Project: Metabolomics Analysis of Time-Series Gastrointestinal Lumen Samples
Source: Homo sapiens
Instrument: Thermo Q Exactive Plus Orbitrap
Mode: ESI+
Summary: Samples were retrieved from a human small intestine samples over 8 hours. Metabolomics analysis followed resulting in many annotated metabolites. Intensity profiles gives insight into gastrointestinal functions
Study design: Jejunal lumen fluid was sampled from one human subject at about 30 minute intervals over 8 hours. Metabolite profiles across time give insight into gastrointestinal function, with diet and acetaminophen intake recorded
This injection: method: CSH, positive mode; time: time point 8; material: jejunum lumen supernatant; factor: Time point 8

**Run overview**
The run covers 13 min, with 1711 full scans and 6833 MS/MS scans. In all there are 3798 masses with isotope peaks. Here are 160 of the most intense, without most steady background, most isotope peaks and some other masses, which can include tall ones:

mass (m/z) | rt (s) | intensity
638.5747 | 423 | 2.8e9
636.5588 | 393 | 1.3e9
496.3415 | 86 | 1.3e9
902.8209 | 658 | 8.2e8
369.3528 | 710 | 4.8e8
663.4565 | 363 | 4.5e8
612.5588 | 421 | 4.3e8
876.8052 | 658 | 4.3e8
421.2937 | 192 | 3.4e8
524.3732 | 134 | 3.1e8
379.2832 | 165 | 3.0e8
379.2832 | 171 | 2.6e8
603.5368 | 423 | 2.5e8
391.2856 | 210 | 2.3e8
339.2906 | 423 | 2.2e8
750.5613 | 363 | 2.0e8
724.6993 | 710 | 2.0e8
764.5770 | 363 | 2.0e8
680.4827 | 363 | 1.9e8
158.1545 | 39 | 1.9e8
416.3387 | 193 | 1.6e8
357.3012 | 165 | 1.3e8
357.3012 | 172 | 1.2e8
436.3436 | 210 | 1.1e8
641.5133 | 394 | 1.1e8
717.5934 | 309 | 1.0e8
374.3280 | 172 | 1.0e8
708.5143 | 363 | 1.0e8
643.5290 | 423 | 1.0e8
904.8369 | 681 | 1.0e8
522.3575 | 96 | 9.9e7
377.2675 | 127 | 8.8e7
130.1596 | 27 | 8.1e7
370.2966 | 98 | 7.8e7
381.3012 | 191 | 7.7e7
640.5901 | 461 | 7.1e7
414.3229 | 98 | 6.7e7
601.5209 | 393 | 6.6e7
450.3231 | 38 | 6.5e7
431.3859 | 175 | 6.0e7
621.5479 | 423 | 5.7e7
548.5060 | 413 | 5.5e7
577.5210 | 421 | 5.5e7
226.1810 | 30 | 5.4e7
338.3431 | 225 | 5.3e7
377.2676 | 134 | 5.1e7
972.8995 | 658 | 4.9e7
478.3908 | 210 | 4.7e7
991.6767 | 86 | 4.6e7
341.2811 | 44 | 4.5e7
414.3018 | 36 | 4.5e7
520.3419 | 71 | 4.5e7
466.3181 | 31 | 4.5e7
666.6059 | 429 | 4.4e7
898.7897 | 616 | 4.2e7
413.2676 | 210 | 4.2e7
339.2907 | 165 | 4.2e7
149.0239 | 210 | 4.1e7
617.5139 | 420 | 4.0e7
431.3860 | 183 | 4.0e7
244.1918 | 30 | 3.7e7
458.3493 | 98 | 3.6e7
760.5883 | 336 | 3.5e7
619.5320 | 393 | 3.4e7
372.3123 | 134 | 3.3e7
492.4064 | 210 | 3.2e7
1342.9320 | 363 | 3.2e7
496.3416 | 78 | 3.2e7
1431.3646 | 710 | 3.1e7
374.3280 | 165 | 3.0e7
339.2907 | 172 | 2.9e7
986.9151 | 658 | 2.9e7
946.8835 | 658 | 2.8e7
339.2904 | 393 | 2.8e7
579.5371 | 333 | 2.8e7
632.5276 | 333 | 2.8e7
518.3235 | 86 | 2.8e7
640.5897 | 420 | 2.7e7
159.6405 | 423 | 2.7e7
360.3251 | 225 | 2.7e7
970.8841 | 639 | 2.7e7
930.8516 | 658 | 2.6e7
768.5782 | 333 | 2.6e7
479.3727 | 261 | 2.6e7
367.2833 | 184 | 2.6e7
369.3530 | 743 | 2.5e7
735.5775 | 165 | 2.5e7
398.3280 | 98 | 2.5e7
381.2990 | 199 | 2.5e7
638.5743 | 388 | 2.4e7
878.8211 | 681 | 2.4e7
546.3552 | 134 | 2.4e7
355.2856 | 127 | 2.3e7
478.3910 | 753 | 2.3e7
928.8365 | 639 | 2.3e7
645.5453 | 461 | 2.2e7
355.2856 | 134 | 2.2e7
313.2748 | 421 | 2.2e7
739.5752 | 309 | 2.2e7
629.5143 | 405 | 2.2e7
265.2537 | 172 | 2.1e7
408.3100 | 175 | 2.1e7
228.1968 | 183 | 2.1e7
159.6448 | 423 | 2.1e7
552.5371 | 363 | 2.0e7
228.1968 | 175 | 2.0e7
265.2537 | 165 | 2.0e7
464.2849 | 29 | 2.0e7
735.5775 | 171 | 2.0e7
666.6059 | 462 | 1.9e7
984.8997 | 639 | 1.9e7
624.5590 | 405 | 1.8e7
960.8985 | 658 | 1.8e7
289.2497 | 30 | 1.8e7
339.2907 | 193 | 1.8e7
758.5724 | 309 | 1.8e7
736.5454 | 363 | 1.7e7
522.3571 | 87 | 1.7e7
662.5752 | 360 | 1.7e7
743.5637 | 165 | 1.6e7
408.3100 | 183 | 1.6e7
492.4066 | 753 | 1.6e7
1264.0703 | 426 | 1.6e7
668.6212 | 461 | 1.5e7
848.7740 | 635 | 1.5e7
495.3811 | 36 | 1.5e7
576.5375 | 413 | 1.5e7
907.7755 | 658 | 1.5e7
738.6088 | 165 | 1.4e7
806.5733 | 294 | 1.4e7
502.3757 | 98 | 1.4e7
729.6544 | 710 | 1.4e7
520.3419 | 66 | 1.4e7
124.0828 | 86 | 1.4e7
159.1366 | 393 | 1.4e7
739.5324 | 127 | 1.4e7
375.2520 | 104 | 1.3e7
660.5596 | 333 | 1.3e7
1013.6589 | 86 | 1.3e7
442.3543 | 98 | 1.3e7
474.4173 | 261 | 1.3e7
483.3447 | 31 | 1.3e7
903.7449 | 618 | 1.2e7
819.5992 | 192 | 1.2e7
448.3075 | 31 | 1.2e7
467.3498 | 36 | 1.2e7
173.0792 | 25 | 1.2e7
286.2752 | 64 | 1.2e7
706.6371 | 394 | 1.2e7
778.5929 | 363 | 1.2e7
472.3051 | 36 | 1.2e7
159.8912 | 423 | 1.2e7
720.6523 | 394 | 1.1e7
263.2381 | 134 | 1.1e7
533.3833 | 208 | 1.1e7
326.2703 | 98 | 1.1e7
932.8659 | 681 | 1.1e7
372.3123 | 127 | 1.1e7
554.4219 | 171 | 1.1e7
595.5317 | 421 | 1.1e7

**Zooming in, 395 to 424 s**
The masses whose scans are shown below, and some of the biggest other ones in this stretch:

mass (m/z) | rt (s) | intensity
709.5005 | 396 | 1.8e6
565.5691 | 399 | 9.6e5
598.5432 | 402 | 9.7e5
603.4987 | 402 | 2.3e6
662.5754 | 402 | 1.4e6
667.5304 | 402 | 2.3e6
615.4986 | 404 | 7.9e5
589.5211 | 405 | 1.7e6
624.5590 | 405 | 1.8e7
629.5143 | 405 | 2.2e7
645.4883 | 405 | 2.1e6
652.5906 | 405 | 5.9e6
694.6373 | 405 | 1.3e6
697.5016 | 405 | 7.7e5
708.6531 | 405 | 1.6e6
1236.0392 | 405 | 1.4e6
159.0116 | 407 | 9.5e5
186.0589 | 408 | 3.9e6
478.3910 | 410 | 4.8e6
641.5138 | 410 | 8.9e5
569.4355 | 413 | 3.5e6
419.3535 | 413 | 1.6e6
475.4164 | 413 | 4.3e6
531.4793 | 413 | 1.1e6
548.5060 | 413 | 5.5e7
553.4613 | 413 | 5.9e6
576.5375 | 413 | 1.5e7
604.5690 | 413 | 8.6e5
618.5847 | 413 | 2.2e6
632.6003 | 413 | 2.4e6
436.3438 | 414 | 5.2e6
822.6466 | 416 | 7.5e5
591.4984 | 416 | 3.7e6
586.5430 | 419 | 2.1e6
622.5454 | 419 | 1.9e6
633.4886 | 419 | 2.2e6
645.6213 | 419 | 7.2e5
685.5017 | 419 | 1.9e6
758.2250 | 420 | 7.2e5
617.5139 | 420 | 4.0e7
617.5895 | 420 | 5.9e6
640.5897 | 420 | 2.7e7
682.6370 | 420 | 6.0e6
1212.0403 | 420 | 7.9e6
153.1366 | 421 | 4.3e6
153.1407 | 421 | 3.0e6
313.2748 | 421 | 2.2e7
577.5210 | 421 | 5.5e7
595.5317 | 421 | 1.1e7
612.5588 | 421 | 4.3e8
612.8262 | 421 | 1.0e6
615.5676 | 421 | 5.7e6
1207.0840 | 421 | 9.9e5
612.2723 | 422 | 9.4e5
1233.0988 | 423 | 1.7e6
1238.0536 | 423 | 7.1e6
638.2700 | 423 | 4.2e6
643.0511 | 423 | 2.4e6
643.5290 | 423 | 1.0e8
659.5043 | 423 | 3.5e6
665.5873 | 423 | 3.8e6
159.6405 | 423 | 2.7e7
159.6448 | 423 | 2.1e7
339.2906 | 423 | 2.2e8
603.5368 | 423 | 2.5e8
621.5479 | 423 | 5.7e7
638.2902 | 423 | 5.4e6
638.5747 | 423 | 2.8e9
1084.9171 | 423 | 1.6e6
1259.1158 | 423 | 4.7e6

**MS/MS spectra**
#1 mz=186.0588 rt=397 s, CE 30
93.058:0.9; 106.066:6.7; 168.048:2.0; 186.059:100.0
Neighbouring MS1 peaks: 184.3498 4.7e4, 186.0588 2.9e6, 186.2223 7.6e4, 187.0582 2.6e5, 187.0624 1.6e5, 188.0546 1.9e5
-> Best ion formula, uncertain: C8H12NO2S+. This spectrum alone may not be enough to confirm it. Confidence 0.78.
Annotated peaks: 186.059 C8H12NO2S+ precursor; 168.048 C8H10NOS+ (loss of H2O); 106.066 C7H8N+ (loss of CH4O2S); 93.058 C6H7N+•

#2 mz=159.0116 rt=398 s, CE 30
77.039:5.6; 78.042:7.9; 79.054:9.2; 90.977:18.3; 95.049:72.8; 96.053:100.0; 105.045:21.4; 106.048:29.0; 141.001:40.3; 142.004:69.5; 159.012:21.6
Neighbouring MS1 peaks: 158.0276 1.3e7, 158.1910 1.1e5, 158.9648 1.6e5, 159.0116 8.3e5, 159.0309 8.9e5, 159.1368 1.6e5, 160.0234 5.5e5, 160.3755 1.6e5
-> The ion is C6H7O3S+. Much of the strong signal is not assigned to this ion. The spectrum may be mixed.

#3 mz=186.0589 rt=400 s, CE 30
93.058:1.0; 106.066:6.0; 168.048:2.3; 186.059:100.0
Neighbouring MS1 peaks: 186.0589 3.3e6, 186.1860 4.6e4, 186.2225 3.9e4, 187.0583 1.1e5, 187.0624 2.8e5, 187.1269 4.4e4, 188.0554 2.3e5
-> Best ion formula, uncertain: C8H12NO2S+. This spectrum alone may not be enough to confirm it. Confidence 0.84.
Annotated peaks: 186.059 C8H12NO2S+ precursor; 168.048 C8H10NOS+ (loss of H2O); 106.066 C7H8N+ (loss of CH4O2S); 93.058 C6H7N+•

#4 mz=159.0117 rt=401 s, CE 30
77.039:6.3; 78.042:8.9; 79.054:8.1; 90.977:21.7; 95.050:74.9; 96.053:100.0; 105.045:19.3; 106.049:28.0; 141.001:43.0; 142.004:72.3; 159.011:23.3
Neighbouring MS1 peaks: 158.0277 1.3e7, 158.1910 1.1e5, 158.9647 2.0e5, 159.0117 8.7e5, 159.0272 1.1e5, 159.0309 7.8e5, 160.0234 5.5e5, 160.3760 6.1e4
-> The ion is C6H7O3S+. Much of the strong signal is not assigned to this ion. The spectrum may be mixed.

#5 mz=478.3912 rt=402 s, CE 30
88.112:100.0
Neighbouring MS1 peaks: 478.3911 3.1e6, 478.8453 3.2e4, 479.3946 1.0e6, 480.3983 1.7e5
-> Best ion formula, uncertain: C29H52NO4+. Confidence 0.81.
Annotated peaks: 88.112 C5H14N+

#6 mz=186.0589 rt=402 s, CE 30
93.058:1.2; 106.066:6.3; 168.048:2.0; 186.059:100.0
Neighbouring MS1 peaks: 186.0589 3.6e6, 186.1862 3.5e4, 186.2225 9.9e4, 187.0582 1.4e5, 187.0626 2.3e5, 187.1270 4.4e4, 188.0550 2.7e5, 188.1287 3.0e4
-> Best ion formula, uncertain: C8H12NO2S+. This spectrum alone may not be enough to confirm it. Confidence 0.83.
Annotated peaks: 186.059 C8H12NO2S+ precursor; 168.048 C8H10NOS+ (loss of H2O); 106.066 C7H8N+ (loss of CH4O2S); 93.058 C6H7N+•

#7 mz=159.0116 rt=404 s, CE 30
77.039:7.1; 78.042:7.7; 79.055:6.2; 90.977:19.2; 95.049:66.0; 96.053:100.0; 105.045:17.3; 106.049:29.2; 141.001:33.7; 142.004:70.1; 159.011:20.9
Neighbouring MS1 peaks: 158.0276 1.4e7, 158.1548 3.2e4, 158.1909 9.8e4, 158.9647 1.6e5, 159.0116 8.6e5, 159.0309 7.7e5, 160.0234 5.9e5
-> The ion is C6H7O3S+. Much of the strong signal is not assigned to this ion. The spectrum may be mixed.

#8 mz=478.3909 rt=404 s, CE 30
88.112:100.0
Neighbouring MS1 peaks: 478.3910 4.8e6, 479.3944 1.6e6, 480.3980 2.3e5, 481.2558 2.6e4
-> Best ion formula, uncertain: C29H52NO4+. Confidence 0.81.
Annotated peaks: 88.112 C5H14N+

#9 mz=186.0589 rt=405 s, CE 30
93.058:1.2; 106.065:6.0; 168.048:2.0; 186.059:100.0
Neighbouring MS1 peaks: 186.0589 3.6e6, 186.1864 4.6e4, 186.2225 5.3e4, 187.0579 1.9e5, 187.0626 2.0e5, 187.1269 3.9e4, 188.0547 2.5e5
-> Best ion formula, uncertain: C8H12NO2S+. This spectrum alone may not be enough to confirm it. Confidence 0.74.
Annotated peaks: 186.059 C8H12NO2S+ precursor; 168.048 C8H10NOS+ (loss of H2O); 106.065 C7H8N+ (loss of CH4O2S); 93.058 C6H7N+•

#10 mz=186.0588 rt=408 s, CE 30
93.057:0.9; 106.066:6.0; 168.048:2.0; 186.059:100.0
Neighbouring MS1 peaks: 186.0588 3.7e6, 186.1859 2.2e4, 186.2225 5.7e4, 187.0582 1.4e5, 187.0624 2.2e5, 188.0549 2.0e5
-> Best ion formula, uncertain: C8H12NO2S+. This spectrum alone may not be enough to confirm it. Confidence 0.74.
Annotated peaks: 186.059 C8H12NO2S+ precursor; 168.048 C8H10NOS+ (loss of H2O); 106.066 C7H8N+ (loss of CH4O2S); 93.057 C6H7N+•

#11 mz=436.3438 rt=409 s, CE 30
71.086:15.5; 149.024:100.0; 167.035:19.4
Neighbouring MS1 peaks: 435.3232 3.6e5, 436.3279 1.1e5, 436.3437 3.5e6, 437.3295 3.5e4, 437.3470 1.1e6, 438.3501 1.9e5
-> Likely formula C26H42O4 ([M+NH4]+, ion C26H46NO4+). Confidence 0.93.
Annotated peaks: 167.035 C8H7O4+; 149.024 C8H5O3+; 71.086 C5H11+
Candidates for C26H42O4 [M+NH4]+, with the chance of each: Dinonyl phthalate, CCCCCCCCCOC(=O)c1ccccc1C(=O)OCCCCCCCCC (0.11); Octyl decyl phthalate, CCCCCCCCCCOC(=O)c1ccccc1C(=O)OCCCCCCCC (0.05); 1-O-heptyl 2-O-undecyl benzene-1,2-dicarboxylate, CCCCCCCCCCCOC(=O)c1ccccc1C(=O)OCCCCCCC (0.04); bis(2-ethylheptyl) benzene-1,2-dicarboxylate, CCCCCC(CC)COC(=O)c1ccccc1C(=O)OCC(CC)CCCCC (0.03); none of these (0.77)

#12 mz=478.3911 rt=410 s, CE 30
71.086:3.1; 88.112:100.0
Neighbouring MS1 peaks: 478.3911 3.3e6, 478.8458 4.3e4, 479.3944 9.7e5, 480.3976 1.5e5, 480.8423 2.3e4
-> Best ion formula, uncertain: C29H52NO4+. Confidence 0.81.
Annotated peaks: 88.112 C5H14N+

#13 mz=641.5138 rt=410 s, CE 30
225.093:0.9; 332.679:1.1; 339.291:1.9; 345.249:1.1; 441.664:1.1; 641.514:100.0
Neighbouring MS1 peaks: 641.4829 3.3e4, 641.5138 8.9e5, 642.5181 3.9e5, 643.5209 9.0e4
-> Best ion formula, uncertain: C39H70NaO5+. A better scan would help confirm this.

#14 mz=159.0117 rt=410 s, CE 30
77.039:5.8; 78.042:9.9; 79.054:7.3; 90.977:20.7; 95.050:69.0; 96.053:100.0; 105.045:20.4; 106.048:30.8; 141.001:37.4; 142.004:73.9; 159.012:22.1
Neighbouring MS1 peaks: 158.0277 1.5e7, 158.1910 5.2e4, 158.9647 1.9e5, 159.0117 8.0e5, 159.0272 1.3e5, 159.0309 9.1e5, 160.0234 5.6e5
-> The ion is C6H7O3S+. Much of the strong signal is not assigned to this ion. The spectrum may be mixed.

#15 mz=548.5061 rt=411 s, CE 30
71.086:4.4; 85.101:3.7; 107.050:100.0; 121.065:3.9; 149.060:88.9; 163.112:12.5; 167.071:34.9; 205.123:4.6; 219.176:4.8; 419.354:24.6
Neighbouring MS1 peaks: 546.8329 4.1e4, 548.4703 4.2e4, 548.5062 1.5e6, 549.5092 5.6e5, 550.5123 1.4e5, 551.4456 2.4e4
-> [M+NH4]+ of C35H62O3; probably Irganox 1076, CCCCCCCCCCCCCCCCCCOC(=O)CCc1cc(C(C)(C)C)c(O)c(C(C)(C)C)c1 or a near isomer. Confidence 0.82. Class: Fatty Acyls.
Annotated peaks: 419.354 C27H47O3+ (loss of C8H19N); 219.176 C15H23O+; 205.123 C13H17O2+; 167.071 C9H11O3+; 163.112 C11H15O+; 149.060 C9H9O2+; 107.050 C7H7O+; 71.086 C5H11+

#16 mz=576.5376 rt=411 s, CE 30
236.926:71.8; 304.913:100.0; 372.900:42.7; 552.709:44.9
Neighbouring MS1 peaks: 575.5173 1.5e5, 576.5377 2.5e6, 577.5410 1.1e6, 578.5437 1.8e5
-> Likely inorganic or metal-containing ion. A better scan would help confirm this. Confidence 0.78.

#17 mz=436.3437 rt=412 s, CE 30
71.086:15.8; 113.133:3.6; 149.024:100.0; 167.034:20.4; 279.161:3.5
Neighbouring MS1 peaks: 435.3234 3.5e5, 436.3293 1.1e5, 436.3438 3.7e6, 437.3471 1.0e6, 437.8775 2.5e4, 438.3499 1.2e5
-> Likely formula C26H42O4 ([M+NH4]+, ion C26H46NO4+). Confidence 0.93. Class: Benzene and substituted derivatives.
Annotated peaks: 167.034 C8H7O4+; 149.024 C8H5O3+; 71.086 C5H11+
Candidates for C26H42O4 [M+NH4]+, with the chance of each: Dinonyl phthalate, CCCCCCCCCOC(=O)c1ccccc1C(=O)OCCCCCCCCC (0.11); Octyl decyl phthalate, CCCCCCCCCCOC(=O)c1ccccc1C(=O)OCCCCCCCC (0.05); 1-O-heptyl 2-O-undecyl benzene-1,2-dicarboxylate, CCCCCCCCCCCOC(=O)c1ccccc1C(=O)OCCCCCCC (0.04); bis(2-ethylheptyl) benzene-1,2-dicarboxylate, CCCCCC(CC)COC(=O)c1ccccc1C(=O)OCC(CC)CCCCC (0.03); none of these (0.77)

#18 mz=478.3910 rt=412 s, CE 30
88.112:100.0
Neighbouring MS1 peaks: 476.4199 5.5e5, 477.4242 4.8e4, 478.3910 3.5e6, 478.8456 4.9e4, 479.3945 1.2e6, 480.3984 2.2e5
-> Best ion formula, uncertain: C29H52NO4+. Confidence 0.80. Class: Steroids and steroid derivatives.
Annotated peaks: 88.112 C5H14N+

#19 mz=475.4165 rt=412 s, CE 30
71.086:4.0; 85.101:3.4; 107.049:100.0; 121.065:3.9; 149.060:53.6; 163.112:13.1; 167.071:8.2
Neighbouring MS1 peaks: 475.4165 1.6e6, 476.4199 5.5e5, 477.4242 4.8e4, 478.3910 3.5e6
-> [M+H]+ of C31H54O3; probably octadecyl 3-(3-tert-butyl-4-hydroxyphenyl)propanoate, CCCCCCCCCCCCCCCCCCOC(=O)CCc1ccc(O)c(C(C)(C)C)c1 or a near isomer. Confidence 0.71. Class: Fatty Acyls.
Annotated peaks: 167.071 C9H11O3+; 163.112 C11H15O+; 149.060 C9H9O2+; 107.049 C7H7O+; 71.086 C5H11+

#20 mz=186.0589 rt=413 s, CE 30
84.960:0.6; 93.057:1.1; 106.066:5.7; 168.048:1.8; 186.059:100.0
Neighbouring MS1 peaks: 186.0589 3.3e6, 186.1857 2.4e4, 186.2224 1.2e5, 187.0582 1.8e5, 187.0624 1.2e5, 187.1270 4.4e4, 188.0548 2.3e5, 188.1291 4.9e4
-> Best ion formula, uncertain: C8H12NO2S+. This spectrum alone may not be enough to confirm it. Confidence 0.78.
Annotated peaks: 186.059 C8H12NO2S+ precursor; 168.048 C8H10NOS+ (loss of H2O); 106.066 C7H8N+ (loss of CH4O2S); 93.057 C6H7N+•

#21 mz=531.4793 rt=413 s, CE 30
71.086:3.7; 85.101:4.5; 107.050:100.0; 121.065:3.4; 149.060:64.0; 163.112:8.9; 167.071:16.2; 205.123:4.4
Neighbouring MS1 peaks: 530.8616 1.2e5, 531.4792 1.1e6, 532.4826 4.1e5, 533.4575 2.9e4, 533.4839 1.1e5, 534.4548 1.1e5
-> Elutes with scan 15, and together they fit one molecule, C35H62O3, as [M+NH4]+ there and [M+H]+ here. [M+H]+ of C35H62O3; probably Irganox 1076, CCCCCCCCCCCCCCCCCCOC(=O)CCc1cc(C(C)(C)C)c(O)c(C(C)(C)C)c1 or a near isomer. Confidence 0.77. Class: Fatty Acyls.
Annotated peaks: 205.123 C13H17O2+; 167.071 C9H11O3+; 163.112 C11H15O+; 149.060 C9H9O2+; 107.050 C7H7O+; 85.101 C6H13+

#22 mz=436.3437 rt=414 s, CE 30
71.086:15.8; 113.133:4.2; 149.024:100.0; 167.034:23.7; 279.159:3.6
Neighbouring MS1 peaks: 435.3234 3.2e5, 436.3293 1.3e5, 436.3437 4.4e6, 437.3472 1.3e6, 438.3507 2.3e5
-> Likely formula C26H42O4 ([M+NH4]+, ion C26H46NO4+). Confidence 0.93. Class: Benzene and substituted derivatives.
Annotated peaks: 167.034 C8H7O4+; 149.024 C8H5O3+; 113.133 C8H17+; 71.086 C5H11+
Candidates for C26H42O4 [M+NH4]+, with the chance of each: Dinonyl phthalate, CCCCCCCCCOC(=O)c1ccccc1C(=O)OCCCCCCCCC (0.11); Octyl decyl phthalate, CCCCCCCCCCOC(=O)c1ccccc1C(=O)OCCCCCCCC (0.05); 1-O-heptyl 2-O-undecyl benzene-1,2-dicarboxylate, CCCCCCCCCCCOC(=O)c1ccccc1C(=O)OCCCCCCC (0.04); bis(2-ethylheptyl) benzene-1,2-dicarboxylate, CCCCCC(CC)COC(=O)c1ccccc1C(=O)OCC(CC)CCCCC (0.03); none of these (0.77)

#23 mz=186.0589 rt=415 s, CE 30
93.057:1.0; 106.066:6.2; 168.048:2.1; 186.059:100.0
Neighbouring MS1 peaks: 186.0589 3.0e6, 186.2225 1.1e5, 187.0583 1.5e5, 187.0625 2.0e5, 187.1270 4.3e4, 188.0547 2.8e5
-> Best ion formula, uncertain: C8H12NO2S+. This spectrum alone may not be enough to confirm it. Confidence 0.84.
Annotated peaks: 186.059 C8H12NO2S+ precursor; 168.048 C8H10NOS+ (loss of H2O); 106.066 C7H8N+ (loss of CH4O2S); 93.057 C6H7N+•

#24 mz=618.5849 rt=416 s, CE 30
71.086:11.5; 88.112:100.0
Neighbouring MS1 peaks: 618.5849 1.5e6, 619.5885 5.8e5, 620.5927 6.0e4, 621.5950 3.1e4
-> Best ion formula, uncertain: C40H76NO3+. A better scan would help confirm this. Confidence 0.88.
Annotated peaks: 88.112 C5H14N+; 71.086 C5H11+

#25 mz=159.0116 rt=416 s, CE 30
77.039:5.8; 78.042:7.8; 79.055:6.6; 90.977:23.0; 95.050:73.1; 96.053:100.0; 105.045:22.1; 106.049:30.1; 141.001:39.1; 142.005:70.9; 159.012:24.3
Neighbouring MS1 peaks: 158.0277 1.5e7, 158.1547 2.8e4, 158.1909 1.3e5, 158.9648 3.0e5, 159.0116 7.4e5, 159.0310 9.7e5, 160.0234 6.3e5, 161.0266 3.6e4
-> The ion is C6H7O3S+. Much of the strong signal is not assigned to this ion. The spectrum may be mixed.

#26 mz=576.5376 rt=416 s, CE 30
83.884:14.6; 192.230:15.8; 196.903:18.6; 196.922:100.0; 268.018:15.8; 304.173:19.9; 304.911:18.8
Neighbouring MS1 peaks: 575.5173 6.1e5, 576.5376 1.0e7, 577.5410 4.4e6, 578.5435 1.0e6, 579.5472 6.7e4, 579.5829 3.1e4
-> Likely inorganic or metal-containing ion. Confidence 0.65.

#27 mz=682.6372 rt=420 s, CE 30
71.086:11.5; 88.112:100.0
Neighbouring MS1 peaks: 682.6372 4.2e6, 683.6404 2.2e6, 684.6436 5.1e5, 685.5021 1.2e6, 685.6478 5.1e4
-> The ion is C42H84NO5+. Confidence 0.91.
Annotated peaks: 88.112 C5H14N+; 71.086 C5H11+

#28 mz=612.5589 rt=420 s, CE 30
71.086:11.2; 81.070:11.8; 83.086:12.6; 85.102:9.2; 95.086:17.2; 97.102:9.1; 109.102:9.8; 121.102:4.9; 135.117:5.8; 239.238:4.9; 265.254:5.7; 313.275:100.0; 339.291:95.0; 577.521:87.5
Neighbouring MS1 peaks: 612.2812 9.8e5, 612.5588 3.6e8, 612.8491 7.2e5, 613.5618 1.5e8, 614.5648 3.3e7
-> [M+NH4]+ of DG 16:0_18:1, C37H70O5 (rule-based lipid annotation).
Annotated peaks: 577.521 C37H69O4+ (loss of H2O + NH3); 339.291 C21H39O3+; 313.275 C19H37O3+; 265.254 C18H33O+; 239.238 C16H31O+; 135.117 C10H15+; 121.102 C9H13+; 109.102 C8H13+; 97.102 C7H13+; 95.086 C7H11+; 85.102 C6H13+; 83.086 C6H11+; 81.070 C6H9+; 71.086 C5H11+

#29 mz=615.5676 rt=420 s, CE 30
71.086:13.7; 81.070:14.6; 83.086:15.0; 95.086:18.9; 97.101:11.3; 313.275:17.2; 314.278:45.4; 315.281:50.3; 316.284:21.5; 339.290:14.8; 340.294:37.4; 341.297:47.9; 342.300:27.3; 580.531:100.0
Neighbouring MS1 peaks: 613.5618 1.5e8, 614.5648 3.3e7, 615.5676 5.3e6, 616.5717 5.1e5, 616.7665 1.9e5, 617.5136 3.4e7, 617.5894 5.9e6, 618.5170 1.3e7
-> Losses from the precursor: H2O + NH3 to 580.531. Small ions: 97.101 C7H13+, 95.086 C7H11+, 83.086 C6H11+, 81.070 C6H9+, 71.086 C5H11+. No formula scored well. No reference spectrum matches.

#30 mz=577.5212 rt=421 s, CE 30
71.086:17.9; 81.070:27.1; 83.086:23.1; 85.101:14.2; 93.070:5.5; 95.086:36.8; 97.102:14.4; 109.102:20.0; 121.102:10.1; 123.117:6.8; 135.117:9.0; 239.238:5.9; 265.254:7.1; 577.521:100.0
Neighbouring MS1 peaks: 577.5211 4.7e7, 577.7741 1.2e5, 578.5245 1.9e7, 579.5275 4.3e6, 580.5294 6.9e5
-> Comes out with scan 28, and the two masses fit one molecule, C37H70O5, as [M+NH4]+ there and [M+H-H2O]+ here. That would make the ion C37H69O4+.
Annotated peaks: 577.521 C37H69O4+ precursor; 265.254 C18H33O+; 239.238 C16H31O+; 135.117 C10H15+; 123.117 C9H15+; 121.102 C9H13+; 109.102 C8H13+; 97.102 C7H13+; 95.086 C7H11+; 93.070 C7H9+; 85.101 C6H13+; 83.086 C6H11+; 81.070 C6H9+; 71.086 C5H11+

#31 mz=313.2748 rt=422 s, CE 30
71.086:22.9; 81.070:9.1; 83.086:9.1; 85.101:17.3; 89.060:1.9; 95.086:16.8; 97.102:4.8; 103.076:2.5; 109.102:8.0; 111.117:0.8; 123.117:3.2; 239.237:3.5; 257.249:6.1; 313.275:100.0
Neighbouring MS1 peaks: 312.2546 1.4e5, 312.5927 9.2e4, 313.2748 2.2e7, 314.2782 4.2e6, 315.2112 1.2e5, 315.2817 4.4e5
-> Elutes with scan 28, which has this ion among its fragments, so it may be a piece broken off in the ion source. From this scan alone: The ion is C19H37O3+. Confidence 1.00. Class: Glycerolipids.
Annotated peaks: 313.275 C19H37O3+ precursor; 257.249 C16H33O2+ (loss of C3H4O); 239.237 C16H31O+ (loss of C3H6O2); 123.117 C9H15+ (loss of C10H22O3); 109.102 C8H13+; 103.076 C5H11O2+; 97.102 C7H13+; 95.086 C7H11+; 85.101 C6H13+; 83.086 C6H11+; 81.070 C6H9+; 71.086 C5H11+

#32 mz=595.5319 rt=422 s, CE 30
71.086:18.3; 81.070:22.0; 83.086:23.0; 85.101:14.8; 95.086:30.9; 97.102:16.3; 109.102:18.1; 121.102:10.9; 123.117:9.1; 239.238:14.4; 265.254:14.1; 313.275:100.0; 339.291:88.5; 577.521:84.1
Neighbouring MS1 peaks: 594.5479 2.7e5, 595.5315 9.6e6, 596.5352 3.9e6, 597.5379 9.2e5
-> Elutes with scan 28, and together they fit one molecule, C37H70O5, as [M+NH4]+ there and [M+H]+ here. The ion is then C37H71O5+.
Annotated peaks: 577.521 C37H69O4+ (loss of H2O); 339.291 C21H39O3+; 313.275 C19H37O3+; 265.254 C18H33O+; 239.238 C16H31O+; 123.117 C9H15+; 121.102 C9H13+; 109.102 C8H13+; 97.102 C7H13+; 95.086 C7H11+; 85.101 C6H13+; 83.086 C6H11+; 81.070 C6H9+; 71.086 C5H11+

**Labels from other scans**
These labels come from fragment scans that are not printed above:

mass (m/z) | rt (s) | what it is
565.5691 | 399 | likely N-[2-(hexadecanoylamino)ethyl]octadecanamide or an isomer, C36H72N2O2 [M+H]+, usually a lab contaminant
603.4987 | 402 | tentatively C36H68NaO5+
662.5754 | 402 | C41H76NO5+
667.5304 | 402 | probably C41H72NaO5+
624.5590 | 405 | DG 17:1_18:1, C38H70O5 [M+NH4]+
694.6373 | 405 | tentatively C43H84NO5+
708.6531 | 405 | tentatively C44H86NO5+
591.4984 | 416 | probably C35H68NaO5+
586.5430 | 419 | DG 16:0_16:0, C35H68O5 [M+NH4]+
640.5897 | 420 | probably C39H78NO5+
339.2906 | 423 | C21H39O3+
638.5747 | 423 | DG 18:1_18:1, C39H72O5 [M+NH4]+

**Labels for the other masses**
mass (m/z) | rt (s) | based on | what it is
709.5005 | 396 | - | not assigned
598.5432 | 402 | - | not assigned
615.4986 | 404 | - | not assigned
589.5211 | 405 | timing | probably [M+H-H2O]+ of the molecule that gives 624.5590 (DG 17:1_18:1)
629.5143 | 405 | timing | probably [M+Na]+ of the molecule that gives 624.5590 (DG 17:1_18:1)
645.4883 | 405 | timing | probably [M+K]+ of the molecule that gives 624.5590 (DG 17:1_18:1)
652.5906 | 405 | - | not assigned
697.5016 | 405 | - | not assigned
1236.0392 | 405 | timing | probably [2M+Na]+ of the molecule that gives 624.5590 (DG 17:1_18:1)
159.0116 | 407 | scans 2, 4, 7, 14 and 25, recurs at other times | probably C6H7O3S+ (the spectrum may be mixed) (perhaps background, or a peak's tail)
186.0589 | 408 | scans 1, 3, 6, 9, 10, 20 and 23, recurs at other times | tentatively C8H12NO2S+ (perhaps background, or a peak's tail)
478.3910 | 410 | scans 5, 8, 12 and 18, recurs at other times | tentatively C29H52NO4+ (perhaps background, or a peak's tail)
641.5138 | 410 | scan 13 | tentatively C39H70NaO5+
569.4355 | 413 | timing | probably [M+K]+ of the molecule that gives 548.5060 (likely Irganox 1076 or an isomer), usually a lab contaminant
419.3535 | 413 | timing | probably an in-source fragment of the molecule that gives 548.5060 (likely Irganox 1076 or an isomer), usually a lab contaminant
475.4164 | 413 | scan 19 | likely octadecyl 3-(3-tert-butyl-4-hydroxyphenyl)propanoate or an isomer, C31H54O3 [M+H]+, usually a lab contaminant
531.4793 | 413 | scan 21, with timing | probably [M+H]+ of the molecule that gives 548.5060 (likely Irganox 1076 or an isomer), usually a lab contaminant
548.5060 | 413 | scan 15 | likely Irganox 1076 or an isomer, C35H62O3 [M+NH4]+, usually a lab contaminant
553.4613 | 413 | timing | probably [M+Na]+ of the molecule that gives 548.5060 (likely Irganox 1076 or an isomer), usually a lab contaminant
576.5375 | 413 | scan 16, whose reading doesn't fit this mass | not assigned
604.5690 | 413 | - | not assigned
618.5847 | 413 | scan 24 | tentatively C40H76NO3+
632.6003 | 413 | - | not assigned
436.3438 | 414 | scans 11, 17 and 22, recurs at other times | probably C26H42O4 [M+NH4]+ (perhaps background, or a peak's tail)
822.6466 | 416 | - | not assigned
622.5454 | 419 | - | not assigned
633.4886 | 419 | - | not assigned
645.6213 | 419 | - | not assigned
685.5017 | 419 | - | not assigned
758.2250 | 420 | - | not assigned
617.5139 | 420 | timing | probably [M+Na]+ of the molecule that gives 612.5588 (DG 16:0_18:1)
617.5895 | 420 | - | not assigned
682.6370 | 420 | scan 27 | C42H84NO5+
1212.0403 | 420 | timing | probably [2M+Na]+ of the molecule that gives 612.5588 (DG 16:0_18:1)
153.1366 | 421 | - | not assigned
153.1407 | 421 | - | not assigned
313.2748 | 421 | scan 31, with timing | C19H37O3+, probably an in-source fragment of the molecule that gives 612.5588 (DG 16:0_18:1)
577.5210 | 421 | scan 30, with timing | probably [M+H-H2O]+ of the molecule that gives 612.5588 (DG 16:0_18:1)
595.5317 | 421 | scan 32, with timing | probably [M+H]+ of the molecule that gives 612.5588 (DG 16:0_18:1)
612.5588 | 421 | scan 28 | DG 16:0_18:1, C37H70O5 [M+NH4]+
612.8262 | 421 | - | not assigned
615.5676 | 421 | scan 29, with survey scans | probably an isotope peak of 612.5588
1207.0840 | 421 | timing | probably [2M+NH4]+ of the molecule that gives 612.5588 (DG 16:0_18:1)
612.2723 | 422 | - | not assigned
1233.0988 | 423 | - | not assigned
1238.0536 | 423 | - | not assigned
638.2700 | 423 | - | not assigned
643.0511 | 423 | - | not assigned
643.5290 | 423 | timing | probably [M+Na]+ of the molecule that gives 638.5747 (DG 18:1_18:1)
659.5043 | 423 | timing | probably [M+K]+ of the molecule that gives 638.5747 (DG 18:1_18:1)
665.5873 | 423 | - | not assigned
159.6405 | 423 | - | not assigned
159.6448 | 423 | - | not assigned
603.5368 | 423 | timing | probably [M+H-H2O]+ of the molecule that gives 638.5747 (DG 18:1_18:1)
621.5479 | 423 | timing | probably [M+H]+ of the molecule that gives 638.5747 (DG 18:1_18:1)
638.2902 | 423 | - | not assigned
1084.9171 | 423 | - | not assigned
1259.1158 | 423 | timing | probably [2M+NH4]+ of the molecule that gives 638.5747 (DG 18:1_18:1)

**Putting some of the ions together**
- At 405 s, 5 masses probably come from one molecule, DG 17:1_18:1 (C38H70O5): 624.5590 [M+NH4]+, 629.5143 [M+Na]+, 645.4883 [M+K]+, 589.5211 [M+H-H2O]+ and 1236.0392 [2M+Na]+.
- At 413 s, 5 masses probably come from one molecule, likely Irganox 1076 or an isomer (C35H62O3), usually a lab contaminant: 548.5060 [M+NH4]+, 531.4793 [M+H]+, 553.4613 [M+Na]+, 569.4355 [M+K]+ and 419.3535 fragment.
- At 421 s, 7 masses probably come from one molecule, DG 16:0_18:1 (C37H70O5): 612.5588 [M+NH4]+, 595.5317 [M+H]+, 617.5139 [M+Na]+, 577.5210 [M+H-H2O]+, 1212.0403 [2M+Na]+, 1207.0840 [2M+NH4]+ and 313.2748 fragment.
- At 423 s, 6 masses probably come from one molecule, DG 18:1_18:1 (C39H72O5): 638.5747 [M+NH4]+, 621.5479 [M+H]+, 643.5290 [M+Na]+, 659.5043 [M+K]+, 603.5368 [M+H-H2O]+ and 1259.1158 [2M+NH4]+.